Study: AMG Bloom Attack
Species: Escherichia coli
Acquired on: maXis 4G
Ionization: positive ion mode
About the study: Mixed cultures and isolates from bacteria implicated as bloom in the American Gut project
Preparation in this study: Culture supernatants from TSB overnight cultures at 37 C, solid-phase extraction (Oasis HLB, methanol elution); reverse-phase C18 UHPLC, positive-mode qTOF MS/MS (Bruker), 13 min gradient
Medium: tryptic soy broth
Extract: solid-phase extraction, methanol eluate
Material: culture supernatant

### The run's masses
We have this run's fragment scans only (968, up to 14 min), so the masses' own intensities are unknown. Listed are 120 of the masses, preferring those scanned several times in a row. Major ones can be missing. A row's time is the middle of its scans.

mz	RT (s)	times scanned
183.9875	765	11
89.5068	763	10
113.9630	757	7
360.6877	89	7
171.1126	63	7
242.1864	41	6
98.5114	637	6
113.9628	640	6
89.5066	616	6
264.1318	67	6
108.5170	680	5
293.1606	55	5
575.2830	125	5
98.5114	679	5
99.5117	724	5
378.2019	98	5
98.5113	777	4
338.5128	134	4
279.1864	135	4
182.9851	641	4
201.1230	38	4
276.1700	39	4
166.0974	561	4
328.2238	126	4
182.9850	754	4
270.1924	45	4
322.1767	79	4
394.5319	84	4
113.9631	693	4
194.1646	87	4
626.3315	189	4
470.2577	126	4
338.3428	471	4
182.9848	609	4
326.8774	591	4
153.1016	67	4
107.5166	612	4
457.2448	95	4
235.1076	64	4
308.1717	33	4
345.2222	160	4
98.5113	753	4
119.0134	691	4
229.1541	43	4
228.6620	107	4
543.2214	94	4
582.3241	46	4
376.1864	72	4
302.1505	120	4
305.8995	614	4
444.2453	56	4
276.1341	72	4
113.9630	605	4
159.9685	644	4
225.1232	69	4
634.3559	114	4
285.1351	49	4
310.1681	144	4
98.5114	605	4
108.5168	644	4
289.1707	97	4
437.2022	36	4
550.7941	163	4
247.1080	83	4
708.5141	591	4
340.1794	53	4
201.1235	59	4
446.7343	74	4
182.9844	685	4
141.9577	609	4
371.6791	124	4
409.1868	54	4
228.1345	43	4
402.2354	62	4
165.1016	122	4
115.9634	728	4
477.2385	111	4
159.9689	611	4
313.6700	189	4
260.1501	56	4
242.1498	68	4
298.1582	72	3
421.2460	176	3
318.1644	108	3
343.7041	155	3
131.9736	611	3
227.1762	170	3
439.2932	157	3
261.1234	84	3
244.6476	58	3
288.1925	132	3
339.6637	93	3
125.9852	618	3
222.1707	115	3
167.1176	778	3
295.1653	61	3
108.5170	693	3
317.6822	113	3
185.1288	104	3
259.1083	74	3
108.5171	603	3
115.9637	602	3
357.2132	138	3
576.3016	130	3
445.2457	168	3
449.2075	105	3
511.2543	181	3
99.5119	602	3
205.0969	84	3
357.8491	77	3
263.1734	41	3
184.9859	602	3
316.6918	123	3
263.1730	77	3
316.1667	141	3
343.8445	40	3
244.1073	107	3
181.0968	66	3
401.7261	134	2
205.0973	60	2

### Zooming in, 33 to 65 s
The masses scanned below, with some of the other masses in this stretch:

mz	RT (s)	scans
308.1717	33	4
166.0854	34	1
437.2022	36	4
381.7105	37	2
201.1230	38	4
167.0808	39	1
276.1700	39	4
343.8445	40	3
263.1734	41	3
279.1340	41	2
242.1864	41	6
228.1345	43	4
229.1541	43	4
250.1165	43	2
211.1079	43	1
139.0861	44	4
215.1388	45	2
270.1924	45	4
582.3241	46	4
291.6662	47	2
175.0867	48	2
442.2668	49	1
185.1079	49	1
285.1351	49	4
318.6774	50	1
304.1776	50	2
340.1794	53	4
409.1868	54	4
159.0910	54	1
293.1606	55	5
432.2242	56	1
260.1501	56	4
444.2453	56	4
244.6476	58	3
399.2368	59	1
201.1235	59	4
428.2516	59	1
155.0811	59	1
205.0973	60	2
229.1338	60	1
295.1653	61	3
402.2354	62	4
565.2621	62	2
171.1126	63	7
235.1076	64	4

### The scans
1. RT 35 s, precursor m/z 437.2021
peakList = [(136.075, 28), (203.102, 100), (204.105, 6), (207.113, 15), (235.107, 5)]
Likely formula C20H28N4O7 ([M+H]+, ion C20H29N4O7+). Estimated probability 0.95.
Candidates for C20H28N4O7 [M+H]+, with the chance of each:
CC(N)C(=O)NC(Cc1ccc(O)cc1)C(=O)N1CCCC1C(=O)NC(CO)C(=O)O (in silico) 0.21
none of these 0.79
Peaks:
235.107 = C12H15N2O3+
207.113 = C11H15N2O2+
203.102 = C8H15N2O4+
136.075 = C8H10NO+

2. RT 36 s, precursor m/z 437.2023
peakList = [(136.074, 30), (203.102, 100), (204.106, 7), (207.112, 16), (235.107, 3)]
Likely formula C20H28N4O7 ([M+H]+, ion C20H29N4O7+). Estimated probability 0.95.
Candidates for C20H28N4O7 [M+H]+, with the chance of each:
CC(N)C(=O)NC(Cc1ccc(O)cc1)C(=O)N1CCCC1C(=O)NC(CO)C(=O)O (in silico) 0.21
none of these 0.79
Peaks:
207.112 = C11H15N2O2+
203.102 = C8H15N2O4+
136.074 = C8H10NO+

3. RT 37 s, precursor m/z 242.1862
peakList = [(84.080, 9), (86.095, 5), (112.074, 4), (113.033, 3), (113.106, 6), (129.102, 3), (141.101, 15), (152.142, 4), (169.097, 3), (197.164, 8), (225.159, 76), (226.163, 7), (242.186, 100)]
Likely formula C12H23N3O2 ([M+H]+, ion C12H24N3O2+). Estimated probability 0.74.
Candidates for C12H23N3O2 [M+H]+, with the chance of each:
3-(4-aminobutyl)-6-(2-methylpropyl)piperazine-2,5-dione, CC(C)CC1NC(=O)C(CCCCN)NC1=O 0.40
3-(4-aminobutyl)-6-[(2S)-butan-2-yl]piperazine-2,5-dione, CCC(C)C1NC(=O)C(CCCCN)NC1=O (in silico) 0.10
none of these 0.50
Peaks:
242.186 = C12H24N3O2+ (precursor)
225.159 = C12H21N2O2+ (NH3 lost)
197.164 = C11H21N2O+ (CH3NO lost)
152.142 = C10H18N+ (C2H6N2O2 lost)
141.101 = C7H13N2O+
129.102 = C6H13N2O+
113.106 = C6H13N2+
112.074 = C6H10NO+
86.095 = C5H12N+
84.080 = C5H10N+

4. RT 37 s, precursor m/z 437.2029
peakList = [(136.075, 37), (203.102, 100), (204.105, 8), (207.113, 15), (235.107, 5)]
Likely formula C20H28N4O7 ([M+H]+, ion C20H29N4O7+). Estimated probability 0.95. Class: Polypeptides.
Candidates for C20H28N4O7 [M+H]+, with the chance of each:
CC(N)C(=O)NC(Cc1ccc(O)cc1)C(=O)N1CCCC1C(=O)NC(CO)C(=O)O (in silico) 0.21
none of these 0.79
Peaks:
235.107 = C12H15N2O3+
207.113 = C11H15N2O2+
203.102 = C8H15N2O4+
136.075 = C8H10NO+

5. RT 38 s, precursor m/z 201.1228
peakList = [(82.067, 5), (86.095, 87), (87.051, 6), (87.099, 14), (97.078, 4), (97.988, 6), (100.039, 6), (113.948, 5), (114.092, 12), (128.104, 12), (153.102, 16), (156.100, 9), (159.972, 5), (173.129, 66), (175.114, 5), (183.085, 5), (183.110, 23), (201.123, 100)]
Likely formula C9H16N2O3 ([M+H]+, ion C9H17N2O3+). Estimated probability 0.91. Class: Carboxylic acids and derivatives.
Peaks:
201.123 = C9H17N2O3+ (precursor)
173.129 = C8H17N2O2+ (CO lost)
156.100 = C8H14NO2+ (CH3NO lost)
153.102 = C8H13N2O+ (CH4O2 lost)
114.092 = C6H12NO+ (C3H5NO2 lost)
100.039 = C4H6NO2+
97.988 = C3NO3+
86.095 = C5H12N+

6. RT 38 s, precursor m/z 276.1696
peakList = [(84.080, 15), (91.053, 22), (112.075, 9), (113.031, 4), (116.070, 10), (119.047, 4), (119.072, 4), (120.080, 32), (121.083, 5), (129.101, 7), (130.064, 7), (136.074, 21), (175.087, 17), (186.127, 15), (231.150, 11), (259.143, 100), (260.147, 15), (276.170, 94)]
Composition C15H22N3O2+; not identified further. Estimated probability 1.00. Class: Carboxylic acids and derivatives.
Candidates for C15H21N3O2 [M+H]+, with the chance of each:
3-(4-aminobutyl)-6-benzylpiperazine-2,5-dione, NCCCCC1NC(=O)C(Cc2ccccc2)NC1=O 0.41
none of these 0.59
Peaks:
276.170 = C15H22N3O2+ (precursor)
259.143 = C15H19N2O2+ (NH3 lost)
231.150 = C14H19N2O+ (CH3NO lost)
186.127 = C13H16N+ (C2H6N2O2 lost)
175.087 = C10H11N2O+
136.074 = C8H10NO+
130.064 = C9H8N+
129.101 = C6H13N2O+
120.080 = C8H10N+
116.070 = C5H10NO2+
112.075 = C6H10NO+
91.053 = C7H7+
84.080 = C5H10N+

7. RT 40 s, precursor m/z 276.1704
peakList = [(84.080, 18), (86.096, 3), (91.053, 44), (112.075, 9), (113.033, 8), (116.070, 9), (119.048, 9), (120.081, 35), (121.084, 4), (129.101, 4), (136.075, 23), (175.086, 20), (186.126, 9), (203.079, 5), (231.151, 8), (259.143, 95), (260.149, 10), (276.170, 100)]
Composition C15H22N3O2+; not identified further. Estimated probability 1.00. Class: Carboxylic acids and derivatives.
Candidates for C15H21N3O2 [M+H]+, with the chance of each:
3-(4-aminobutyl)-6-benzylpiperazine-2,5-dione, NCCCCC1NC(=O)C(Cc2ccccc2)NC1=O 0.41
none of these 0.59
Peaks:
276.170 = C15H22N3O2+ (precursor)
259.143 = C15H19N2O2+ (NH3 lost)
231.151 = C14H19N2O+ (CH3NO lost)
203.079 = C11H11N2O2+ (C4H11N lost)
186.126 = C13H16N+ (C2H6N2O2 lost)
175.086 = C10H11N2O+
136.075 = C8H10NO+
129.101 = C6H13N2O+
120.081 = C8H10N+
119.048 = C8H7O+
116.070 = C5H10NO2+
113.033 = C4H5N2O2+
112.075 = C6H10NO+
91.053 = C7H7+
84.080 = C5H10N+

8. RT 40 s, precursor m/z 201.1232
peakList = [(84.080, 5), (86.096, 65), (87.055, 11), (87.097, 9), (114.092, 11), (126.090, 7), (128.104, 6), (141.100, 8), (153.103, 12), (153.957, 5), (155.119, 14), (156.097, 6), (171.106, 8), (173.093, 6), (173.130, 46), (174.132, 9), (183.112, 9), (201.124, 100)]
Likely formula C9H16N2O3 ([M+H]+, ion C9H17N2O3+). Estimated probability 0.71. Class: Carboxylic acids and derivatives.
Peaks:
201.124 = C9H17N2O3+ (precursor)
183.112 = C9H15N2O2+ (H2O lost)
173.130 = C8H17N2O2+ (CO lost)
173.093 = C7H13N2O3+ (C2H4 lost)
155.119 = C8H15N2O+ (CH2O2 lost)
153.103 = C8H13N2O+ (CH4O2 lost)
141.100 = C7H13N2O+ (C2H4O2 lost)
126.090 = C7H12NO+ (C2H5NO2 lost)
114.092 = C6H12NO+ (C3H5NO2 lost)
87.055 = C3H7N2O+
86.096 = C5H12N+
84.080 = C5H10N+

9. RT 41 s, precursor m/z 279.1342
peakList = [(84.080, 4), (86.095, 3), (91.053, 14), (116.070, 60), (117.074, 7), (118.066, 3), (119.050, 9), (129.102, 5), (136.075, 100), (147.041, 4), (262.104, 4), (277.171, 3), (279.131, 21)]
Formula C14H18N2O4, ion [M+H]+. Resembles tyrosyl-proline (NC(Cc1ccc(O)cc1)C(=O)N1CCCC1C(=O)O) but not peak for peak; possibly an isomer. Class: Organic acids and derivatives > Carboxylic acids and derivatives.
Peaks:
279.131 = C14H19N2O4+ (precursor)
147.041 = C4H7N2O4+
136.075 = C8H10NO+
119.050 = C8H7O+
116.070 = C5H10NO2+
91.053 = C7H7+
86.095 = C5H12N+
84.080 = C5H10N+

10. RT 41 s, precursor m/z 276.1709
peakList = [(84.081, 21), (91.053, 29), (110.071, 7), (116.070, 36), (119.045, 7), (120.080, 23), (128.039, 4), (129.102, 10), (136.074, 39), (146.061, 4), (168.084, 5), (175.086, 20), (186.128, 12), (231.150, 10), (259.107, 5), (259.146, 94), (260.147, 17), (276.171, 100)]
Composition C15H22N3O2+; not identified further. Estimated probability 1.00.
Candidates for C15H21N3O2 [M+H]+, with the chance of each:
3-(4-aminobutyl)-6-benzylpiperazine-2,5-dione, NCCCCC1NC(=O)C(Cc2ccccc2)NC1=O 0.41
none of these 0.59
Peaks:
276.171 = C15H22N3O2+ (precursor)
259.146 = C15H19N2O2+ (NH3 lost)
231.150 = C14H19N2O+ (CH3NO lost)
186.128 = C13H16N+ (C2H6N2O2 lost)
175.086 = C10H11N2O+
136.074 = C8H10NO+
129.102 = C6H13N2O+
120.080 = C8H10N+
116.070 = C5H10NO2+
110.071 = C5H8N3+
91.053 = C7H7+
84.081 = C5H10N+

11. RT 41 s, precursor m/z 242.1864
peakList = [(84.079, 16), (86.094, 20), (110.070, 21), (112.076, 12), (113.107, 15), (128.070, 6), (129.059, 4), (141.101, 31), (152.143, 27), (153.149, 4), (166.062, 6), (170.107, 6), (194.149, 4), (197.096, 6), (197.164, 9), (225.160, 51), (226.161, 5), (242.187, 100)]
Ion formula probably C12H24N3O2+. Estimated probability 0.72.
Peaks:
242.187 = C12H24N3O2+ (precursor)
225.160 = C12H21N2O2+ (NH3 lost)
197.164 = C11H21N2O+ (CH3NO lost)
152.143 = C10H18N+ (C2H6N2O2 lost)
141.101 = C7H13N2O+
128.070 = C6H10NO2+
113.107 = C6H13N2+
112.076 = C6H10NO+
110.070 = C5H8N3+
84.079 = C5H10N+

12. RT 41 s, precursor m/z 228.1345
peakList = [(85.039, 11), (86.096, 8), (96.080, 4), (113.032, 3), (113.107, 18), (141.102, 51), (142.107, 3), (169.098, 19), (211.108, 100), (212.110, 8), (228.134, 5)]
Likely formula C10H17N3O3 ([M+H]+, ion C10H18N3O3+). Estimated probability 0.90.
Candidates for C10H17N3O3 [M+H]+, with the chance of each:
Cordycedipeptide A, CCC(C)C1NC(=O)C(CC(N)=O)NC1=O 0.39
CC(C)CC1NC(=O)C(CC(N)=O)NC1=O 0.20
none of these 0.41
Peaks:
228.134 = C10H18N3O3+ (precursor)
211.108 = C10H15N2O3+ (NH3 lost)
169.098 = C8H13N2O2+ (C2H5NO lost)
141.102 = C7H13N2O+ (C3H5NO2 lost)
113.107 = C6H13N2+
86.096 = C5H12N+
85.039 = C3H5N2O+

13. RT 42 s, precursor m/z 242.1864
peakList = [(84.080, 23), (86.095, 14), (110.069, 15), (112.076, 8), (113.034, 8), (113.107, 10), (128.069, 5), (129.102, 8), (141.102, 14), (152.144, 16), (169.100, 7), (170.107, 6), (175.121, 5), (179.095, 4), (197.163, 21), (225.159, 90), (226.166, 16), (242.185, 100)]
Likely formula C12H23N3O2 ([M+H]+, ion C12H24N3O2+). Estimated probability 0.72.
Candidates for C12H23N3O2 [M+H]+, with the chance of each:
3-(4-aminobutyl)-6-(2-methylpropyl)piperazine-2,5-dione, CC(C)CC1NC(=O)C(CCCCN)NC1=O 0.40
3-(4-aminobutyl)-6-[(2S)-butan-2-yl]piperazine-2,5-dione, CCC(C)C1NC(=O)C(CCCCN)NC1=O (in silico) 0.10
none of these 0.50
Peaks:
242.185 = C12H24N3O2+ (precursor)
225.159 = C12H21N2O2+ (NH3 lost)
197.163 = C11H21N2O+ (CH3NO lost)
175.121 = C11H15N2+
152.144 = C10H18N+ (C2H6N2O2 lost)
141.102 = C7H13N2O+
129.102 = C6H13N2O+
128.069 = C6H10NO2+
113.107 = C6H13N2+
113.034 = C4H5N2O2+
112.076 = C6H10NO+
86.095 = C5H12N+
84.080 = C5H10N+

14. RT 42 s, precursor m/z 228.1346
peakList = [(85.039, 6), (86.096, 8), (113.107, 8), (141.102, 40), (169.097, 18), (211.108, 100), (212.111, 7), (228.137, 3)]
Likely formula C10H17N3O3 ([M+H]+, ion C10H18N3O3+). Estimated probability 0.89.
Candidates for C10H17N3O3 [M+H]+, with the chance of each:
Cordycedipeptide A, CCC(C)C1NC(=O)C(CC(N)=O)NC1=O 0.39
CC(C)CC1NC(=O)C(CC(N)=O)NC1=O 0.20
none of these 0.41
Peaks:
211.108 = C10H15N2O3+ (NH3 lost)
169.097 = C8H13N2O2+ (C2H5NO lost)
141.102 = C7H13N2O+ (C3H5NO2 lost)
113.107 = C6H13N2+
86.096 = C5H12N+
85.039 = C3H5N2O+

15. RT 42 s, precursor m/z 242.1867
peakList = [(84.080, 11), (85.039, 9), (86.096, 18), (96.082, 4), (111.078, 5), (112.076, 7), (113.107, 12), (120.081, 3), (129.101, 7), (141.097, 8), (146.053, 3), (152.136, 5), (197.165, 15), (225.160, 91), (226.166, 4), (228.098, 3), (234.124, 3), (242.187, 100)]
Likely formula C12H23N3O2 ([M+H]+, ion C12H24N3O2+). Estimated probability 0.71.
Candidates for C12H23N3O2 [M+H]+, with the chance of each:
3-(4-aminobutyl)-6-(2-methylpropyl)piperazine-2,5-dione, CC(C)CC1NC(=O)C(CCCCN)NC1=O 0.40
3-(4-aminobutyl)-6-[(2S)-butan-2-yl]piperazine-2,5-dione, CCC(C)C1NC(=O)C(CCCCN)NC1=O (in silico) 0.10
none of these 0.50
Peaks:
242.187 = C12H24N3O2+ (precursor)
225.160 = C12H21N2O2+ (NH3 lost)
197.165 = C11H21N2O+ (CH3NO lost)
129.101 = C6H13N2O+
113.107 = C6H13N2+
112.076 = C6H10NO+
86.096 = C5H12N+
85.039 = C3H5N2O+
84.080 = C5H10N+

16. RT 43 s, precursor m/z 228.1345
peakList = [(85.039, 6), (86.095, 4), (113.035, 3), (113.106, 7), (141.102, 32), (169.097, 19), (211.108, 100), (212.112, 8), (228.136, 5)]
Likely formula C10H17N3O3 ([M+H]+, ion C10H18N3O3+). Estimated probability 0.90.
Candidates for C10H17N3O3 [M+H]+, with the chance of each:
Cordycedipeptide A, CCC(C)C1NC(=O)C(CC(N)=O)NC1=O 0.39
CC(C)CC1NC(=O)C(CC(N)=O)NC1=O 0.20
none of these 0.41
Peaks:
228.136 = C10H18N3O3+ (precursor)
211.108 = C10H15N2O3+ (NH3 lost)
169.097 = C8H13N2O2+ (C2H5NO lost)
141.102 = C7H13N2O+ (C3H5NO2 lost)
113.106 = C6H13N2+
86.095 = C5H12N+
85.039 = C3H5N2O+

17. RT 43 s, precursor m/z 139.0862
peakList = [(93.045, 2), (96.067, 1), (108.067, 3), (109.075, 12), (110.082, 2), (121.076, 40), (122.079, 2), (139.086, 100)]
Likely formula C7H10N2O ([M+H]+, ion C7H11N2O+). Estimated probability 0.93.
Candidates for C7H10N2O [M+H]+, with the chance of each:
2-(3-methylpyrazin-2-yl)ethanol, Cc1nccnc1CCO 0.24
2-(6-methylpyrazin-2-yl)ethanol, Cc1cncc(CCO)n1 0.21
2-(5-methylpyrazin-2-yl)ethanol, Cc1cnc(CCO)cn1 0.05
3-(2-methyl-1H-imidazol-5-yl)prop-2-en-1-ol, Cc1ncc(C=CCO)[nH]1 0.03
none of these 0.47
Peaks:
139.086 = C7H11N2O+ (precursor)
121.076 = C7H9N2+ (H2O lost)
109.075 = C6H9N2+ (CH2O lost)
93.045 = C5H5N2+ (C2H6O lost)

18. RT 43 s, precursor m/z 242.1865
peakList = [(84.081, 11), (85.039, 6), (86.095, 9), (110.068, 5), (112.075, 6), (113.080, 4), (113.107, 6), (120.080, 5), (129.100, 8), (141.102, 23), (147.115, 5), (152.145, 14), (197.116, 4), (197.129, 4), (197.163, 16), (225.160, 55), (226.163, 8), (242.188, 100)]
Likely formula C12H23N3O2 ([M+H]+, ion C12H24N3O2+). Estimated probability 0.70.
Candidates for C12H23N3O2 [M+H]+, with the chance of each:
3-(4-aminobutyl)-6-(2-methylpropyl)piperazine-2,5-dione, CC(C)CC1NC(=O)C(CCCCN)NC1=O 0.40
3-(4-aminobutyl)-6-[(2S)-butan-2-yl]piperazine-2,5-dione, CCC(C)C1NC(=O)C(CCCCN)NC1=O (in silico) 0.10
none of these 0.50
Peaks:
242.188 = C12H24N3O2+ (precursor)
225.160 = C12H21N2O2+ (NH3 lost)
197.163 = C11H21N2O+ (CH3NO lost)
197.129 = C10H17N2O2+ (C2H7N lost)
147.115 = C11H15+
141.102 = C7H13N2O+
120.080 = C8H10N+
113.107 = C6H13N2+
112.075 = C6H10NO+
86.095 = C5H12N+
85.039 = C3H5N2O+
84.081 = C5H10N+

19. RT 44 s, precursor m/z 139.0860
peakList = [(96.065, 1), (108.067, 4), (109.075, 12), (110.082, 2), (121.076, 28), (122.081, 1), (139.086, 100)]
Likely formula C7H10N2O ([M+H]+, ion C7H11N2O+). Estimated probability 0.93.
Candidates for C7H10N2O [M+H]+, with the chance of each:
2-(3-methylpyrazin-2-yl)ethanol, Cc1nccnc1CCO 0.24
2-(6-methylpyrazin-2-yl)ethanol, Cc1cncc(CCO)n1 0.21
2-(5-methylpyrazin-2-yl)ethanol, Cc1cnc(CCO)cn1 0.05
3-(2-methyl-1H-imidazol-5-yl)prop-2-en-1-ol, Cc1ncc(C=CCO)[nH]1 0.03
none of these 0.47
Peaks:
139.086 = C7H11N2O+ (precursor)
121.076 = C7H9N2+ (H2O lost)
109.075 = C6H9N2+ (CH2O lost)

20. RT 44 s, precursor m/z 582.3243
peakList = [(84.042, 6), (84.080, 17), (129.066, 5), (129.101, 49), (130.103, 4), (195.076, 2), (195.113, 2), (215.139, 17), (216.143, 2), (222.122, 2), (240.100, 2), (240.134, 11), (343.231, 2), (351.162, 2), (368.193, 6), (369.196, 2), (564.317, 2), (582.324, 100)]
Likely formula C26H43N7O8 ([M+H]+, ion C26H44N7O8+). Estimated probability 0.99.
Peaks:
582.324 = C26H44N7O8+ (precursor)
564.317 = C26H42N7O7+ (H2O lost)
368.193 = C16H26N5O5+
240.134 = C11H18N3O3+
222.122 = C11H16N3O2+
215.139 = C10H19N2O3+
195.113 = C10H15N2O2+
195.076 = C9H11N2O3+
129.101 = C6H13N2O+
129.066 = C5H9N2O2+
84.080 = C5H10N+

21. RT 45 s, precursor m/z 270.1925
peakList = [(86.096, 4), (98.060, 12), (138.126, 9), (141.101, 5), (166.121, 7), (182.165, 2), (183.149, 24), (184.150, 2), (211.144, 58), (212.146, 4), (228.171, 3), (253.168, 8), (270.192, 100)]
Likely formula C12H23N5O2 ([M+H]+, ion C12H24N5O2+). Estimated probability 0.97. Class: Carboxylic acids and derivatives.
Candidates for C12H23N5O2 [M+H]+, with the chance of each:
cyclo(L-Leu-Arg), CC(C)CC1NC(=O)C(CCCNC(=N)N)NC1=O 0.44
CCC(C)C1NC(=O)C(CCCNC(=N)N)NC1=O (in silico) 0.07
none of these 0.49
Peaks:
270.192 = C12H24N5O2+ (precursor)
253.168 = C12H21N4O2+ (NH3 lost)
228.171 = C11H22N3O2+ (CH2N2 lost)
211.144 = C11H19N2O2+ (CH5N3 lost)
183.149 = C10H19N2O+ (C2H5N3O lost)
141.101 = C7H13N2O+
138.126 = C9H16N+
98.060 = C5H8NO+
86.096 = C5H12N+

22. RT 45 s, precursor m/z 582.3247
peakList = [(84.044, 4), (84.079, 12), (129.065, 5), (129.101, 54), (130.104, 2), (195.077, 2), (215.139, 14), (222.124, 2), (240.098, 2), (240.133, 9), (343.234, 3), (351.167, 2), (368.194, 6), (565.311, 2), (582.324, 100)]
Likely formula C26H43N7O8 ([M+H]+, ion C26H44N7O8+). Estimated probability 0.99. Class: Polypeptides.
Peaks:
582.324 = C26H44N7O8+ (precursor)
368.194 = C16H26N5O5+
351.167 = C16H23N4O5+
240.133 = C11H18N3O3+
215.139 = C10H19N2O3+
129.101 = C6H13N2O+
129.065 = C5H9N2O2+
84.079 = C5H10N+
84.044 = C4H6NO+

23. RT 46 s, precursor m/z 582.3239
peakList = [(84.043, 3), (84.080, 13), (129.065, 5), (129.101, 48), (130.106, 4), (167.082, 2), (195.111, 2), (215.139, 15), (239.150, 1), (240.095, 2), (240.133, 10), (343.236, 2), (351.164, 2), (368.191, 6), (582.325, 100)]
Likely formula C26H43N7O8 ([M+H]+, ion C26H44N7O8+). Estimated probability 0.99. Class: Polypeptides.
Peaks:
582.325 = C26H44N7O8+ (precursor)
240.133 = C11H18N3O3+
215.139 = C10H19N2O3+
195.111 = C10H15N2O2+
167.082 = C8H11N2O2+
129.101 = C6H13N2O+
129.065 = C5H9N2O2+
84.080 = C5H10N+

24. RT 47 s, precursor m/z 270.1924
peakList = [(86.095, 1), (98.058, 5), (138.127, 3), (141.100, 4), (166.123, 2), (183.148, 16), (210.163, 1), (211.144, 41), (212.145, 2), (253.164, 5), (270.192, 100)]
Likely formula C12H23N5O2 ([M+H]+, ion C12H24N5O2+). Estimated probability 0.97. Class: Carboxylic acids and derivatives.
Candidates for C12H23N5O2 [M+H]+, with the chance of each:
cyclo(L-Leu-Arg), CC(C)CC1NC(=O)C(CCCNC(=N)N)NC1=O 0.44
CCC(C)C1NC(=O)C(CCCNC(=N)N)NC1=O (in silico) 0.07
none of these 0.49
Peaks:
270.192 = C12H24N5O2+ (precursor)
253.164 = C12H21N4O2+ (NH3 lost)
211.144 = C11H19N2O2+ (CH5N3 lost)
183.148 = C10H19N2O+ (C2H5N3O lost)
166.123 = C10H16NO+
138.127 = C9H16N+

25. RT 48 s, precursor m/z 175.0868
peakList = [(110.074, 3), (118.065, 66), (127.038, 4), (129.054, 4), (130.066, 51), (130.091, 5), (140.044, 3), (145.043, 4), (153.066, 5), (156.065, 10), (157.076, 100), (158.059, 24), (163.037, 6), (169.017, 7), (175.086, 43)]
Likely formula C10H10N2O ([M+H]+, ion C10H11N2O+). Estimated probability 0.99.
Candidates for C10H10N2O [M+H]+, with the chance of each:
2-amino-1-(1H-indol-3-yl)ethanone, NCC(=O)c1c[nH]c2ccccc12 0.33
none of these 0.67
Peaks:
175.086 = C10H11N2O+ (precursor)
158.059 = C10H8NO+ (NH3 lost)
157.076 = C10H9N2+ (H2O lost)
130.066 = C9H8N+ (CH3NO lost)
118.065 = C8H8N+ (C2H3NO lost)

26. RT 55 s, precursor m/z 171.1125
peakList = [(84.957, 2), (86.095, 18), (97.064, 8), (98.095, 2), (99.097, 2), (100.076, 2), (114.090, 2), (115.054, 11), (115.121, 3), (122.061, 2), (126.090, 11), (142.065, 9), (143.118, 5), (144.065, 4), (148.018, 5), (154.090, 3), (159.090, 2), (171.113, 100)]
Likely formula C8H14N2O2 ([M+H]+, ion C8H15N2O2+). Estimated probability 0.94. Class: Carboxylic acids and derivatives.
Candidates for C8H14N2O2 [M+H]+, with the chance of each:
3,3-diethylpiperazine-2,5-dione, CCC1(CC)NC(=O)CNC1=O 0.18
3-(2-methylpropyl)piperazine-2,5-dione, CC(C)CC1NC(=O)CNC1=O 0.10
CCC(C)C1NC(=O)CNC1=O 0.06
3,3-diethylpiperazine-2,6-dione, CCC1(CC)NCC(=O)NC1=O 0.03
none of these 0.63
Peaks:
171.113 = C8H15N2O2+ (precursor)
143.118 = C7H15N2O+ (CO lost)
126.090 = C7H12NO+ (CH3NO lost)
122.061 = C7H8NO+
115.121 = C6H15N2+ (C2O2 lost)
114.090 = C6H12NO+ (C2H3NO lost)
100.076 = C5H10NO+ (C3H5NO lost)
98.095 = C6H12N+ (C2H3NO2 lost)
97.064 = C6H9O+ (C2H6N2O lost)
86.095 = C5H12N+ (C3H3NO2 lost)

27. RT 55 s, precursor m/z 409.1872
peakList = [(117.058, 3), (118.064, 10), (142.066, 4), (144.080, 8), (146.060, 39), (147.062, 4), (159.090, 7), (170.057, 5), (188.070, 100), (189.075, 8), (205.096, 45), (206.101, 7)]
Composition C22H25N4O4+; not identified further. Estimated probability 0.99. Class: Indoles and derivatives.
Peaks:
205.096 = C11H13N2O2+
188.070 = C11H10NO2+
159.090 = C10H11N2+
146.060 = C9H8NO+
144.080 = C10H10N+
142.066 = C10H8N+
118.064 = C8H8N+

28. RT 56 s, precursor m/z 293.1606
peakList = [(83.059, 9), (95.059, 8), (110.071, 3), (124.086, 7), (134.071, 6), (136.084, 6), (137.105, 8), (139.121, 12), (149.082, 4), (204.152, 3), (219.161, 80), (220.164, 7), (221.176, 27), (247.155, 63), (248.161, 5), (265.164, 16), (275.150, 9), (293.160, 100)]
Composition C14H21N4O3+; not identified further. Estimated probability 0.99. Class: Carboxylic acids and derivatives.
Candidates for C14H20N4O3 [M+H]+, with the chance of each:
CC(C)CC1NC=CN(C(Cc2cnc[nH]2)C(=O)O)C1=O (in silico) 0.10
none of these 0.90
Peaks:
293.160 = C14H21N4O3+ (precursor)
275.150 = C14H19N4O2+ (H2O lost)
265.164 = C13H21N4O2+ (CO lost)
247.155 = C13H19N4O+ (CH2O2 lost)
221.176 = C12H21N4+ (C2O3 lost)
219.161 = C12H19N4+ (C2H2O3 lost)
149.082 = C7H9N4+
139.121 = C8H15N2+
137.105 = C8H13N2+
134.071 = C7H8N3+
124.086 = C6H10N3+
95.059 = C5H7N2+
83.059 = C4H7N2+

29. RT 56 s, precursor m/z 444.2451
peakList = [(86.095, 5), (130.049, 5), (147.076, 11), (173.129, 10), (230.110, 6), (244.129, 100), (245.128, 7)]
Likely formula C19H33N5O7 ([M+H]+, ion C19H34N5O7+). Estimated probability 0.99.
Candidates for C19H33N5O7 [M+H]+, with the chance of each:
CCC(C)C(NC(=O)C(N)CO)C(=O)N1CCCC1C(=O)NC(CCC(N)=O)C(=O)O (in silico) 0.13
CC(C)CC(NC(=O)C(N)CO)C(=O)N1CCCC1C(=O)NC(CCC(N)=O)C(=O)O (in silico) 0.06
none of these 0.81
Peaks:
244.129 = C10H18N3O4+
173.129 = C8H17N2O2+
147.076 = C5H11N2O3+
130.049 = C5H8NO3+
86.095 = C5H12N+

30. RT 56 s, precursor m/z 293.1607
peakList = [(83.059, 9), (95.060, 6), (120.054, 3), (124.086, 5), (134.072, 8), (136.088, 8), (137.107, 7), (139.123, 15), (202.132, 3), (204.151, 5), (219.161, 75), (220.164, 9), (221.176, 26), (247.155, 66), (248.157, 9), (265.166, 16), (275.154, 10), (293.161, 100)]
Composition C14H21N4O3+; not identified further. Estimated probability 0.99. Class: Carboxylic acids and derivatives.
Candidates for C14H20N4O3 [M+H]+, with the chance of each:
CC(C)CC1NC=CN(C(Cc2cnc[nH]2)C(=O)O)C1=O (in silico) 0.10
none of these 0.90
Peaks:
293.161 = C14H21N4O3+ (precursor)
265.166 = C13H21N4O2+ (CO lost)
247.155 = C13H19N4O+ (CH2O2 lost)
221.176 = C12H21N4+ (C2O3 lost)
219.161 = C12H19N4+ (C2H2O3 lost)
204.151 = C12H18N3+ (C2H3NO3 lost)
202.132 = C12H16N3+ (C2H5NO3 lost)
139.123 = C8H15N2+
137.107 = C8H13N2+
134.072 = C7H8N3+
124.086 = C6H10N3+
120.054 = C6H6N3+
95.060 = C5H7N2+
83.059 = C4H7N2+

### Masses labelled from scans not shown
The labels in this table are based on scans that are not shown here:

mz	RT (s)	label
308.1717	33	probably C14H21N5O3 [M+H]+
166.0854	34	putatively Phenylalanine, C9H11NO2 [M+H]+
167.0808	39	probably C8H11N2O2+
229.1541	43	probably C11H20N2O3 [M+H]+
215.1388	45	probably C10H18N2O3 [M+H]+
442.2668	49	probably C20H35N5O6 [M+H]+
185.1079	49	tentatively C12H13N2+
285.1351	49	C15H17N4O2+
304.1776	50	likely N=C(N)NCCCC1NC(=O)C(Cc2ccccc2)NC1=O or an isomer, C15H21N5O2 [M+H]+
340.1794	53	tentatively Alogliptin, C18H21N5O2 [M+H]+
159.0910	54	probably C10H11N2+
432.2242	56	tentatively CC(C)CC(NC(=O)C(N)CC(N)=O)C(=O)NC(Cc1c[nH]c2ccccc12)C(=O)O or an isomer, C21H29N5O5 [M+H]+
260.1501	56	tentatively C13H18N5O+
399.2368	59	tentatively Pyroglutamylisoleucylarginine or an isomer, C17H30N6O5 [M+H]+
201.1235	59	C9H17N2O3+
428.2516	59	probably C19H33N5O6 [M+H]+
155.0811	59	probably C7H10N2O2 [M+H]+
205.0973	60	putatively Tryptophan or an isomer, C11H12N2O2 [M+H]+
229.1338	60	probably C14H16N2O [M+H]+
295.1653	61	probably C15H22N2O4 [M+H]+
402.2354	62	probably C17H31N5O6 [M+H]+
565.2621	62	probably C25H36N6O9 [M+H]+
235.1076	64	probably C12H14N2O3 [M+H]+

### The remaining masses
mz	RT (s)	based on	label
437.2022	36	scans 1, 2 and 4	probably C20H28N4O7 [M+H]+
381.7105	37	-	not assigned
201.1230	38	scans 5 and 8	probably C9H16N2O3 [M+H]+
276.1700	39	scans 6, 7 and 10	C15H22N3O2+
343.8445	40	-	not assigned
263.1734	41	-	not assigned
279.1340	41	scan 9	tentatively tyrosyl-proline or an isomer, C14H18N2O4 [M+H]+
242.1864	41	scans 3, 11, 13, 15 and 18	probably C12H23N3O2 [M+H]+
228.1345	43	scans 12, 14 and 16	probably C10H17N3O3 [M+H]+
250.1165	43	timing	probably [M+Na]+ of the molecule that gives 228.1345 (C10H17N3O3)
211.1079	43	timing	probably [M+H-NH3]+ of the molecule that gives 228.1345 (C10H17N3O3)
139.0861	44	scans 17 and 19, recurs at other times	probably C7H10N2O [M+H]+ (perhaps background, or a peak's tail)
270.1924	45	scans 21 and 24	probably C12H23N5O2 [M+H]+
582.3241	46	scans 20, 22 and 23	probably C26H43N7O8 [M+H]+
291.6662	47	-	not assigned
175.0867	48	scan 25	probably C10H10N2O [M+H]+
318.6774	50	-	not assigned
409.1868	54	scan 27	C22H25N4O4+
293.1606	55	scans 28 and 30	C14H21N4O3+
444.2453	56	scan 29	probably C19H33N5O7 [M+H]+
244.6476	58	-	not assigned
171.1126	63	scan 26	probably C8H14N2O2 [M+H]+

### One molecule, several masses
- At 43 s, 3 masses probably come from one molecule, C10H17N3O3: 228.1345 [M+H]+, 250.1165 [M+Na]+ and 211.1079 [M+H-NH3]+.